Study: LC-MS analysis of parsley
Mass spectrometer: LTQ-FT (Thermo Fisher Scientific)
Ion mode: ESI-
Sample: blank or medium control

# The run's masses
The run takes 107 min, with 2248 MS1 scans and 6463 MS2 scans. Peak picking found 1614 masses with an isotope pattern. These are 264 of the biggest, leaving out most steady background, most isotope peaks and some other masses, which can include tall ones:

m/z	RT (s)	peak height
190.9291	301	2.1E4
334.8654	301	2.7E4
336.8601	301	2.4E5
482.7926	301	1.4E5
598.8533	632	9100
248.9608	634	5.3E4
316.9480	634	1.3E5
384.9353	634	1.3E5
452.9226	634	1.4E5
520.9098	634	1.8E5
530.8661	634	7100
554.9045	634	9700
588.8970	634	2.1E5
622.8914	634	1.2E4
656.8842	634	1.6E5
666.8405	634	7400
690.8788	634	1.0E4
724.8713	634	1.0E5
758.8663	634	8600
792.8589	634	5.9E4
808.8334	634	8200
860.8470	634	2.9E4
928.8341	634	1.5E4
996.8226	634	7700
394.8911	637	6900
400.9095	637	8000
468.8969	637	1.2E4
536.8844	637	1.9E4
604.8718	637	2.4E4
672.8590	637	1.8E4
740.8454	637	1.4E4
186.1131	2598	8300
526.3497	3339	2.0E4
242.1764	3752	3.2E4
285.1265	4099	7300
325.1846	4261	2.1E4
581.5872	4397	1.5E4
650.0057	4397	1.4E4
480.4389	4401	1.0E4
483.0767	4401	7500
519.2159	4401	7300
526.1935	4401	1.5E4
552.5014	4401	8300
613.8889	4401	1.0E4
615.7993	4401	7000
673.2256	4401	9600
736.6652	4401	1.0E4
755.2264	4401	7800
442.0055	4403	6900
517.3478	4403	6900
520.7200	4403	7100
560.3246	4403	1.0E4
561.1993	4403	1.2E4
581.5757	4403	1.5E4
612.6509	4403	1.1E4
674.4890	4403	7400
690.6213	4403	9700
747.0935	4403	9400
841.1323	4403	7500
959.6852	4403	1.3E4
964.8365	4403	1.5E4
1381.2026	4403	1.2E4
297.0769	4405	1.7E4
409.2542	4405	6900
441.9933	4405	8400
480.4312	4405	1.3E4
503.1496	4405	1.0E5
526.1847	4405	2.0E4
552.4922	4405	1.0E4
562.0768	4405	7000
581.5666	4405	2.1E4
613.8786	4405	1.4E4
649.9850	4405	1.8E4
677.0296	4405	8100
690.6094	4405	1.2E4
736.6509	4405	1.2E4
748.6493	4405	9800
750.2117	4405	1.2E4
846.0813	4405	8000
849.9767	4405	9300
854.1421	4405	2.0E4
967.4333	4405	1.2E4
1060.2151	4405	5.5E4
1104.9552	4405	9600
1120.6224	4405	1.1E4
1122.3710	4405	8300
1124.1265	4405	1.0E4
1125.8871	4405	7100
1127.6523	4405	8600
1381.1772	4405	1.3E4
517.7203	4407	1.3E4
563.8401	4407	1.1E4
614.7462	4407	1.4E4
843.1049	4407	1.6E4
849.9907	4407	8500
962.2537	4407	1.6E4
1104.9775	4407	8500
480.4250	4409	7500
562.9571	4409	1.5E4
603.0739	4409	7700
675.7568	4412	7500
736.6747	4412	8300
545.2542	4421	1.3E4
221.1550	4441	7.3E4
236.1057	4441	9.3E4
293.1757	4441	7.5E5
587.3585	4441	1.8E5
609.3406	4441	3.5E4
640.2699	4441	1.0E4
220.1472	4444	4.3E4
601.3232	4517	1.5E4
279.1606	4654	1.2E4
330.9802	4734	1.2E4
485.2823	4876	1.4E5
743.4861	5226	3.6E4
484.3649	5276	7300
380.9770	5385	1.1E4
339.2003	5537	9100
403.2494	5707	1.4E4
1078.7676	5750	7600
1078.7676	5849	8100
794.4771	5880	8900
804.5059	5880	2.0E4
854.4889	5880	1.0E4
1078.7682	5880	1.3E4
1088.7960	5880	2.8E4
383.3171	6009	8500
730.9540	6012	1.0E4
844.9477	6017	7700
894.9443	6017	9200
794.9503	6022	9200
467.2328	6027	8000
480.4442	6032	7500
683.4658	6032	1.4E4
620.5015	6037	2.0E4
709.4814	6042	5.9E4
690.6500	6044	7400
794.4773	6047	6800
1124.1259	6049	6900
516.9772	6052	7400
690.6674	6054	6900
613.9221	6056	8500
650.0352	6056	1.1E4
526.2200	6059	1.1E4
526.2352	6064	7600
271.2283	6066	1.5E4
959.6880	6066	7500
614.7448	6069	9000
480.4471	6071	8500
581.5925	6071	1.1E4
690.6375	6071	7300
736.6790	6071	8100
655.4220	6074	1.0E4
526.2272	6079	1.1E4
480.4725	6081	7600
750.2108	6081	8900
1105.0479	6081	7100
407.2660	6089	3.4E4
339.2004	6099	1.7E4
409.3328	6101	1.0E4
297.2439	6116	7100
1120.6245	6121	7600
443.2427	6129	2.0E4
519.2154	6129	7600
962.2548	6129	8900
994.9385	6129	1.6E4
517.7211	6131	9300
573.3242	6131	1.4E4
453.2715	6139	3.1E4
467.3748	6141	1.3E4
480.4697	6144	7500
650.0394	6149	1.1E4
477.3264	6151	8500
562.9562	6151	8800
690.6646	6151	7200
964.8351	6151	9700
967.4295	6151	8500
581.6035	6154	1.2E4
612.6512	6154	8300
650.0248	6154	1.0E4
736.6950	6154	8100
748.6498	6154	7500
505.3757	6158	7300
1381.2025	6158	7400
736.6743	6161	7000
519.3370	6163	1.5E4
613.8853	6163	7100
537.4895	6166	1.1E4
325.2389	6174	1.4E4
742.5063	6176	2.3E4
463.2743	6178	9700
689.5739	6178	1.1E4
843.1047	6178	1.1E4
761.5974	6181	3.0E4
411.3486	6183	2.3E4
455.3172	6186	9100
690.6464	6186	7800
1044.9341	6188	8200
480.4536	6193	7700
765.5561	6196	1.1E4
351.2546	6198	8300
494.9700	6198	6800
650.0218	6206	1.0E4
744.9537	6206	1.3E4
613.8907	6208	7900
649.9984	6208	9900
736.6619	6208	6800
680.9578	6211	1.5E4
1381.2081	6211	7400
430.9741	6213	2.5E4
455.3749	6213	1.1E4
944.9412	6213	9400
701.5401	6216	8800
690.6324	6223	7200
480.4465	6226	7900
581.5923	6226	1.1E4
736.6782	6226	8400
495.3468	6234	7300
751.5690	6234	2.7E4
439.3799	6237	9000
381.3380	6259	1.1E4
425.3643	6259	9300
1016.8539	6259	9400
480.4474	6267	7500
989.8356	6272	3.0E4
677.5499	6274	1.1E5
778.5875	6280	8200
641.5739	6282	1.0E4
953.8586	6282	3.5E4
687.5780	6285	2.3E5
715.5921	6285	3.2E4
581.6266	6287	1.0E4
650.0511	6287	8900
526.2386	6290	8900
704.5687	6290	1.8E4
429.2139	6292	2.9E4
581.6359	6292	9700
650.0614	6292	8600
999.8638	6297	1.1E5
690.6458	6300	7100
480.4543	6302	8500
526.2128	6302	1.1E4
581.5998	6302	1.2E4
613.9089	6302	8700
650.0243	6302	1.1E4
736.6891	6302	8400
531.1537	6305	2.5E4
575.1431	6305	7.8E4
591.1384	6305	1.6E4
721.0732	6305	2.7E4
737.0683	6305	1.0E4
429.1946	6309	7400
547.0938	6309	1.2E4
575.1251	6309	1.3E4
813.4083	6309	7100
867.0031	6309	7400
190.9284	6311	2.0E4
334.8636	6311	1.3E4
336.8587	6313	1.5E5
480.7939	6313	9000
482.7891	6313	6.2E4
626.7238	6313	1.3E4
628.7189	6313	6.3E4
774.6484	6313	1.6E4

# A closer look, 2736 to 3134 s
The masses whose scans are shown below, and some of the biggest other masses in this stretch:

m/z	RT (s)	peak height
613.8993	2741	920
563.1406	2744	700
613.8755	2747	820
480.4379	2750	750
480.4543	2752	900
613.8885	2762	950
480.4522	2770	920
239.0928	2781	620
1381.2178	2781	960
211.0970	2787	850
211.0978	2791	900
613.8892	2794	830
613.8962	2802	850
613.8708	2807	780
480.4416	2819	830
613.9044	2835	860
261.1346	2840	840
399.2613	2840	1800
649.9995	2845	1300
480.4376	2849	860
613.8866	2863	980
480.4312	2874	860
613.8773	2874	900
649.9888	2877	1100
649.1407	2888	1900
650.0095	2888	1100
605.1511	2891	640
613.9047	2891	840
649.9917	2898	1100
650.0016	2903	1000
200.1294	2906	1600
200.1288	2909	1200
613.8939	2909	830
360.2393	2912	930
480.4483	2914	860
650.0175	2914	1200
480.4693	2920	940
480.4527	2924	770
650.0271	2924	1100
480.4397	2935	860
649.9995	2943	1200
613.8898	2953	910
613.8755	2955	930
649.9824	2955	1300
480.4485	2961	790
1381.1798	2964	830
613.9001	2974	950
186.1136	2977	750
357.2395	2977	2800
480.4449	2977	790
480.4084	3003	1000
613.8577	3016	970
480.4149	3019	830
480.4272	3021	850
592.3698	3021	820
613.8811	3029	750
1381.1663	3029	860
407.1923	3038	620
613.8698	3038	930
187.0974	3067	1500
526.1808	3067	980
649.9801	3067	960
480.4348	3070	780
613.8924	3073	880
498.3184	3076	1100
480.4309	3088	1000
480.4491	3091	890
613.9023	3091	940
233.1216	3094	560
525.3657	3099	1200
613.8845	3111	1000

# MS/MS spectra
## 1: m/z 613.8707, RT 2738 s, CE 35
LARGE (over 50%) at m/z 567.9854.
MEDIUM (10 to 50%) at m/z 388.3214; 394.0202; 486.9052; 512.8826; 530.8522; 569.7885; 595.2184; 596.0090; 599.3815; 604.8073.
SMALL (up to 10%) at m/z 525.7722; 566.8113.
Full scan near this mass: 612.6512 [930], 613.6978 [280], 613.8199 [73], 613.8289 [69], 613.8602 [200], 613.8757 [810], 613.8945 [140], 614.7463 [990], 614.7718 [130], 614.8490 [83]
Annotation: Reads as inorganic or metal-containing ion. Estimated probability 0.65.

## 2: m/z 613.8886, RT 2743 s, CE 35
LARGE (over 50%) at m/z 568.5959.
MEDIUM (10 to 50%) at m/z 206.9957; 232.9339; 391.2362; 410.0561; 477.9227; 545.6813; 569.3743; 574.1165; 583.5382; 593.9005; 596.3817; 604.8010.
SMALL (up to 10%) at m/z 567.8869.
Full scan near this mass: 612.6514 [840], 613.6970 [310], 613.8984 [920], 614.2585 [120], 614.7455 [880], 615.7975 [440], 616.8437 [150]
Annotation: Reads as inorganic or metal-containing ion. Estimated probability 0.65.

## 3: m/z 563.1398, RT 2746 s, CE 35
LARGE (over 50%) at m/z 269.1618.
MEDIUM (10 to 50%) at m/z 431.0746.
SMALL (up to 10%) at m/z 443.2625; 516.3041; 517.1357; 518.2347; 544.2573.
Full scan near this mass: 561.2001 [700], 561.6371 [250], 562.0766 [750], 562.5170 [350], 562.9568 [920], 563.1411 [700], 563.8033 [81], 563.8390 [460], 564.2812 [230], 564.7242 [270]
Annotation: Best ion formula, uncertain: C26H27O14-. The spectrum may be mixed.

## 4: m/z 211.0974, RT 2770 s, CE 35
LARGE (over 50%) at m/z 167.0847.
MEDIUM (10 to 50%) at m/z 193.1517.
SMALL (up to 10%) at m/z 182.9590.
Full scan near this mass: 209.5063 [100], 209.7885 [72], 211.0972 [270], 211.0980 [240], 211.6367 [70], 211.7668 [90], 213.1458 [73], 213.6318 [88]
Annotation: Best ion formula, uncertain: C11H15O4-. Some main peaks are unassigned, so the spectrum may be mixed. The spectrum may be mixed.

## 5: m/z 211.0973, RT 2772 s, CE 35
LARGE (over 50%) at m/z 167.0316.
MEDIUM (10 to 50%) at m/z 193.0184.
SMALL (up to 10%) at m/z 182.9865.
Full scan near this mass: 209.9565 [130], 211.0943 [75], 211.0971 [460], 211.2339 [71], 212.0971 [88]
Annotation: Likely formula C11H16O4 ([M-H]-, ion C11H15O4-). Some main peaks are unassigned, so the spectrum may be mixed.

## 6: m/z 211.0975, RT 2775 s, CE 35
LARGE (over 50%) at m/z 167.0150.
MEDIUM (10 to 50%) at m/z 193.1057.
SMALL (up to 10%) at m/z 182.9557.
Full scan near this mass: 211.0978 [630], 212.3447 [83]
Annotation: Best ion formula, uncertain: C11H15O4-. Some main peaks are unassigned, so the spectrum may be mixed.

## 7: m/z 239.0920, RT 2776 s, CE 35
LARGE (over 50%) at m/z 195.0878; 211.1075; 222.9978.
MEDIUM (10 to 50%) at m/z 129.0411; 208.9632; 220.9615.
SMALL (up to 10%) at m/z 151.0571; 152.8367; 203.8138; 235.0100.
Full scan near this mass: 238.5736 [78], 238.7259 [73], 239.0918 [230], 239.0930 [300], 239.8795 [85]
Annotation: Best ion formula, uncertain: C12H15O5-. Some main peaks are unassigned, so the spectrum may be mixed. The spectrum may be mixed.

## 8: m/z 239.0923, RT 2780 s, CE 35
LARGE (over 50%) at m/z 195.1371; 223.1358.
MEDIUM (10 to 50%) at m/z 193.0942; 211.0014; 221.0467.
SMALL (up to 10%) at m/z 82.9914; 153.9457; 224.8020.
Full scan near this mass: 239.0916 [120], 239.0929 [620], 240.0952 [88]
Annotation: Best ion formula, uncertain: C12H15O5-. Some main peaks are unassigned, so the spectrum may be mixed.

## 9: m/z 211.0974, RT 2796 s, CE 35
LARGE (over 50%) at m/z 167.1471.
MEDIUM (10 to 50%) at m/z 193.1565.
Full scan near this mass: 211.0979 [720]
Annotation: Best ion formula, uncertain: C11H15O4-. Some main peaks are unassigned, so the spectrum may be mixed.

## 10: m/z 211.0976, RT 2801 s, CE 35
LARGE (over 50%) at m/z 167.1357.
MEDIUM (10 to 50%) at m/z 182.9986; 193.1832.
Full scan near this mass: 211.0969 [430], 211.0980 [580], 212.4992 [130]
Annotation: Best ion formula, uncertain: C11H15O4-. Some main peaks are unassigned, so the spectrum may be mixed.

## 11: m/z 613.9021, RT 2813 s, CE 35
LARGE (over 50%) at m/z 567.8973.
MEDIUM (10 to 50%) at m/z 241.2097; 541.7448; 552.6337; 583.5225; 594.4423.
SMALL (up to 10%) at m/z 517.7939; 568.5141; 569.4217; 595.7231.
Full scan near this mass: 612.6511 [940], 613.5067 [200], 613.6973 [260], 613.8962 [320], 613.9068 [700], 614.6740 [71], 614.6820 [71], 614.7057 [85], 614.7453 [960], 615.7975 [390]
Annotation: Reads as inorganic or metal-containing ion. Estimated probability 0.65. The spectrum may be mixed.

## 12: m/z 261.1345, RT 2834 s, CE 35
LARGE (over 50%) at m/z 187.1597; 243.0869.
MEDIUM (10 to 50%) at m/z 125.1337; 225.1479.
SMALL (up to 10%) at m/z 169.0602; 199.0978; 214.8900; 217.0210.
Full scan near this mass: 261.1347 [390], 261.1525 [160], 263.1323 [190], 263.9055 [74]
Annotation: Best ion formula, uncertain: C12H21O6-. A better scan would help confirm this. Some main peaks are unassigned, so the spectrum may be mixed.

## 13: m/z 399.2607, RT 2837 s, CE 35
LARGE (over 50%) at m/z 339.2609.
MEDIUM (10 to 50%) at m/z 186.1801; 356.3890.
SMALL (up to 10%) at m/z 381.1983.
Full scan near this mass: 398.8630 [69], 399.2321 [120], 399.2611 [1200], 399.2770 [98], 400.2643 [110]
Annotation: Candidate ion formulas, none certain: C19H35N4O5-, score 0.22. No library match.

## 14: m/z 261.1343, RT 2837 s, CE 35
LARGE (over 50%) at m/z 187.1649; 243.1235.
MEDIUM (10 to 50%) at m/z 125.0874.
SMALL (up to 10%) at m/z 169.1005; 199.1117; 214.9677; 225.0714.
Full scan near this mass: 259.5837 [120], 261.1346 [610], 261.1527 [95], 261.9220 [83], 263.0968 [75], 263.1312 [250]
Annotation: Best ion formula, uncertain: C12H21O6-. Some main peaks are unassigned, so the spectrum may be mixed.

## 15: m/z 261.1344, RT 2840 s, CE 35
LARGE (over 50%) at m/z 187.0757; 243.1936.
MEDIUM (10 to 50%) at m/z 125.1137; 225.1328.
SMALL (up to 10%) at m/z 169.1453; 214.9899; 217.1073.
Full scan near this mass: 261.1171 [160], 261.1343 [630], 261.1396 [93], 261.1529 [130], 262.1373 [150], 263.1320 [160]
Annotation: Best ion formula, uncertain: C12H21O6-. A better scan would help confirm this.

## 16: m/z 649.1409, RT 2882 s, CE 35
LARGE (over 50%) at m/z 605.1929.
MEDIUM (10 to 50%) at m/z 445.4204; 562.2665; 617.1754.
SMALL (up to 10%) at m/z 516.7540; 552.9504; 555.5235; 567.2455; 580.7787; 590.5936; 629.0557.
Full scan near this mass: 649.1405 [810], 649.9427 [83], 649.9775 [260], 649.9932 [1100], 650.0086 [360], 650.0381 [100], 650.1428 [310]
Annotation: Best ion formula, uncertain: C29H29O17-. This ion alone may not settle the call. Some main peaks are unassigned, so the spectrum may be mixed.

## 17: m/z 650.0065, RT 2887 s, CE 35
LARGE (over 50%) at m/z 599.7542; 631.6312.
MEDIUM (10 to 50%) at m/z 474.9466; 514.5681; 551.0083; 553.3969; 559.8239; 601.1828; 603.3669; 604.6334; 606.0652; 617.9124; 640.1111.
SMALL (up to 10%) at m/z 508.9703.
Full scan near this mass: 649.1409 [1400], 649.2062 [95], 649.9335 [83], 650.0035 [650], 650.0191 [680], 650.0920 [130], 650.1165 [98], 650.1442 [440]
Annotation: Reads as inorganic or metal-containing ion. Estimated probability 0.65. The spectrum may be mixed.

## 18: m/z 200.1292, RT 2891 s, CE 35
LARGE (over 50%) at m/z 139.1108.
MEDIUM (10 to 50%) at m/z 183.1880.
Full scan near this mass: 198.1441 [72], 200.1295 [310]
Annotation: Best ion formula, uncertain: C10H18NO3-. Some main peaks are unassigned, so the spectrum may be mixed.

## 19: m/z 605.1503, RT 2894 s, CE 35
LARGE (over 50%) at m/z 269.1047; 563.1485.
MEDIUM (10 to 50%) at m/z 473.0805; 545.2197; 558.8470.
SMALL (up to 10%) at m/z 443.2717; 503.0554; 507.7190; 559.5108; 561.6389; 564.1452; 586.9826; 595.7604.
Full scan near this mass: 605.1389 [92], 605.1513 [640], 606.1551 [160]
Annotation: Best ion formula, uncertain: C28H29O15-. A better scan would help confirm this. Some main peaks are unassigned, so the spectrum may be mixed.

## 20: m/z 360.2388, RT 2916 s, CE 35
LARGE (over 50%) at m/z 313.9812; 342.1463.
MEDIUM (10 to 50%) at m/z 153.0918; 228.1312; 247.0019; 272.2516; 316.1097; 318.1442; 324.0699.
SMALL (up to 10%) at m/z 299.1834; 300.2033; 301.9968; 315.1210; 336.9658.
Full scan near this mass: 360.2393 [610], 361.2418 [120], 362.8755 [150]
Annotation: Best ion formula, uncertain: C18H34NO6-. Some main peaks are unassigned, so the spectrum may be mixed.

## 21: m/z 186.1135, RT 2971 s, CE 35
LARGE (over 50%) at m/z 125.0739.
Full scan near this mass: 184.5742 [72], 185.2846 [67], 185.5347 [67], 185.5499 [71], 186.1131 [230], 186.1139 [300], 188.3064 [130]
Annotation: Best ion formula, uncertain: C9H16NO3-. Some main peaks are unassigned, so the spectrum may be mixed. The spectrum may be mixed.

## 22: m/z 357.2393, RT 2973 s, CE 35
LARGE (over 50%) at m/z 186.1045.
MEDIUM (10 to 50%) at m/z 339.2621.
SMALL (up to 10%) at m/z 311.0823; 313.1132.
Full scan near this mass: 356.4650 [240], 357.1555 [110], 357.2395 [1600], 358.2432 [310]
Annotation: Candidate ion formulas, none certain: C18H33N2O5-, score 0.31. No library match.

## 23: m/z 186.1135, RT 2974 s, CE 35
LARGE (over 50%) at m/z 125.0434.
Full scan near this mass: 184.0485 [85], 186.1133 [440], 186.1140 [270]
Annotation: Likely formula C9H17NO3 ([M-H]-, ion C9H16NO3-). Some main peaks are unassigned, so the spectrum may be mixed.

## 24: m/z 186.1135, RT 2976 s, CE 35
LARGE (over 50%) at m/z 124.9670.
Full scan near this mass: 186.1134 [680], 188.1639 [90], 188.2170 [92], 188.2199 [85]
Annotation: Best ion formula, uncertain: C9H16NO3-. Some main peaks are unassigned, so the spectrum may be mixed.

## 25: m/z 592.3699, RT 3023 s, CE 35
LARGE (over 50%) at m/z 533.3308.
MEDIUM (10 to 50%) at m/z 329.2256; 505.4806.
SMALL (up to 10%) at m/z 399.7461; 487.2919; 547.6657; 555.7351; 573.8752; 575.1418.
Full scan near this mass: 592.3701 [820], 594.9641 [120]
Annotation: Candidate ion formulas, none certain: C29H54NO11-, score 0.11. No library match.

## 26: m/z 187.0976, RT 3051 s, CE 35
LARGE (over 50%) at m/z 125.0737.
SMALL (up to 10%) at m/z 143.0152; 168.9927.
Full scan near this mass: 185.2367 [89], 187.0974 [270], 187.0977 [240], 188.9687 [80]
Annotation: The ion is C9H15O4-. Some main peaks are unassigned, so the spectrum may be mixed.

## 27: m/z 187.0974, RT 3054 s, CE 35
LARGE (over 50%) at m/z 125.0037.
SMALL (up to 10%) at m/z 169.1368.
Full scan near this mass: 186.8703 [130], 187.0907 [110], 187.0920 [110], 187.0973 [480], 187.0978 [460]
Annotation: The ion is C9H15O4-. Some main peaks are unassigned, so the spectrum may be mixed. The spectrum may be mixed.

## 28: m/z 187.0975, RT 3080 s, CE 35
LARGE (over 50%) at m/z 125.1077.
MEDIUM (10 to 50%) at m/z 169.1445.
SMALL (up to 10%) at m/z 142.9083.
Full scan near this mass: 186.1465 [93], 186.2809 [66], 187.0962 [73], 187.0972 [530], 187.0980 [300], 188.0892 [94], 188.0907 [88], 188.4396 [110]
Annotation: Best ion formula, uncertain: C9H15O4-. Some main peaks are unassigned, so the spectrum may be mixed.

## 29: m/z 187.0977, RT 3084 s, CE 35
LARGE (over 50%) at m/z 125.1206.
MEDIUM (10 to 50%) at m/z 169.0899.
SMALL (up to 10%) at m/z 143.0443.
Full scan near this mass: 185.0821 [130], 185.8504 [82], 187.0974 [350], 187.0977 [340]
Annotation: Best ion formula, uncertain: C9H15O4-. Some main peaks are unassigned, so the spectrum may be mixed.

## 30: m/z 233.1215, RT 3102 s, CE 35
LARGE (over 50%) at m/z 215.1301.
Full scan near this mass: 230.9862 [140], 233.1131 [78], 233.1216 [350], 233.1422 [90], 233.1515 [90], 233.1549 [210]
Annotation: The ion is C11H21O3S-. A better scan would help confirm this. Some main peaks are unassigned, so the spectrum may be mixed. The spectrum may be mixed.

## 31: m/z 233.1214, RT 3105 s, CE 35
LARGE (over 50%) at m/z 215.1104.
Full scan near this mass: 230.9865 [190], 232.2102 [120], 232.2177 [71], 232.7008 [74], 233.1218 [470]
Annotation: The ion is C11H21O3S-. Estimated probability 0.95.
Peak formulas, by exact mass: 215.1104 = C11H19O2S- (H2O lost)

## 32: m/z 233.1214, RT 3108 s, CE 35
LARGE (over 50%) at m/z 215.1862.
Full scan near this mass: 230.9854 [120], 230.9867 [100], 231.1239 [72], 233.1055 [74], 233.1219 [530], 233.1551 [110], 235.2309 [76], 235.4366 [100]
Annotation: The ion is C11H21O3S-. A better scan would help confirm this. Some main peaks are unassigned, so the spectrum may be mixed.

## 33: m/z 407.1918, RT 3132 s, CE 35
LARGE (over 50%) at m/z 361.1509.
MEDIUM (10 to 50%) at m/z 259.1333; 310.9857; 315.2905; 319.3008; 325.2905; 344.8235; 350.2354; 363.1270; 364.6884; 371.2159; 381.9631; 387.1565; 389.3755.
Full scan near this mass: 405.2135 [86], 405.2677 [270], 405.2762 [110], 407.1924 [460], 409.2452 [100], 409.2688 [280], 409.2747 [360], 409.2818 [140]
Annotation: Mass differences fit HCl to 371.2159, C2H6O to 361.1509. No confident formula. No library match.

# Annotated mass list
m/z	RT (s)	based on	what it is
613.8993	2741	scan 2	probably an inorganic or metal-containing ion
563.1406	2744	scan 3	tentatively C26H27O14- (the spectrum may be mixed)
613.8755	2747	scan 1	probably an inorganic or metal-containing ion
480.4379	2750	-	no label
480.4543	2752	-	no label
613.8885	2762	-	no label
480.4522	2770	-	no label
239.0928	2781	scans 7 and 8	tentatively C12H15O5- (the spectrum may be mixed)
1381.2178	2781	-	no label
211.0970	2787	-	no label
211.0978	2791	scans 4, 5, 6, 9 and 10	probably C11H16O4 [M-H]- (the spectrum may be mixed)
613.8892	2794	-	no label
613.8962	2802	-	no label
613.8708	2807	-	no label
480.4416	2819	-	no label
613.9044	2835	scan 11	probably an inorganic or metal-containing ion
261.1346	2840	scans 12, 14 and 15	tentatively C12H21O6- (the spectrum may be mixed)
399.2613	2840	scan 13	no label
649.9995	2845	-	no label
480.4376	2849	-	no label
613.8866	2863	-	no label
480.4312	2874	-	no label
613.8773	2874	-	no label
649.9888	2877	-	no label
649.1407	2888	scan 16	tentatively C29H29O17- (the spectrum may be mixed)
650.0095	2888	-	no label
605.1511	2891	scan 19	tentatively C28H29O15- (the spectrum may be mixed)
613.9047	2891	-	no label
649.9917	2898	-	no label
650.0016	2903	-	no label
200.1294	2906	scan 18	tentatively C10H18NO3- (the spectrum may be mixed)
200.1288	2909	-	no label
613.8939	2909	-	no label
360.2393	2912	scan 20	tentatively C18H34NO6- (the spectrum may be mixed)
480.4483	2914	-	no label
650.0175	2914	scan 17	probably an inorganic or metal-containing ion
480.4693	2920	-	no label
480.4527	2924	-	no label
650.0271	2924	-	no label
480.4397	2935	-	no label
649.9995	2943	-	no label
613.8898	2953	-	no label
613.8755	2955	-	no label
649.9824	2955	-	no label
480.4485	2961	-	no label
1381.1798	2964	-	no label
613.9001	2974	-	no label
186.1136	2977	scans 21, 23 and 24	probably C9H17NO3 [M-H]- (the spectrum may be mixed)
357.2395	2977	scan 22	no label
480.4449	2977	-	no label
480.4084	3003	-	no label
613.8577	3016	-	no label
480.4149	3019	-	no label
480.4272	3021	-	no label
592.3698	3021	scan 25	no label
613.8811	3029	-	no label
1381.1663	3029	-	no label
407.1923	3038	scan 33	no label
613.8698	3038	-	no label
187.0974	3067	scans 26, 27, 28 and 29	probably C9H15O4- (the spectrum may be mixed)
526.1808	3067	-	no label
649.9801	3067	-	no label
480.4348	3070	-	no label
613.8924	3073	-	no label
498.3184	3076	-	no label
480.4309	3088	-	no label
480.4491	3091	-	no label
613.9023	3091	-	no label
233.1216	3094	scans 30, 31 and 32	probably C11H21O3S- (the spectrum may be mixed)
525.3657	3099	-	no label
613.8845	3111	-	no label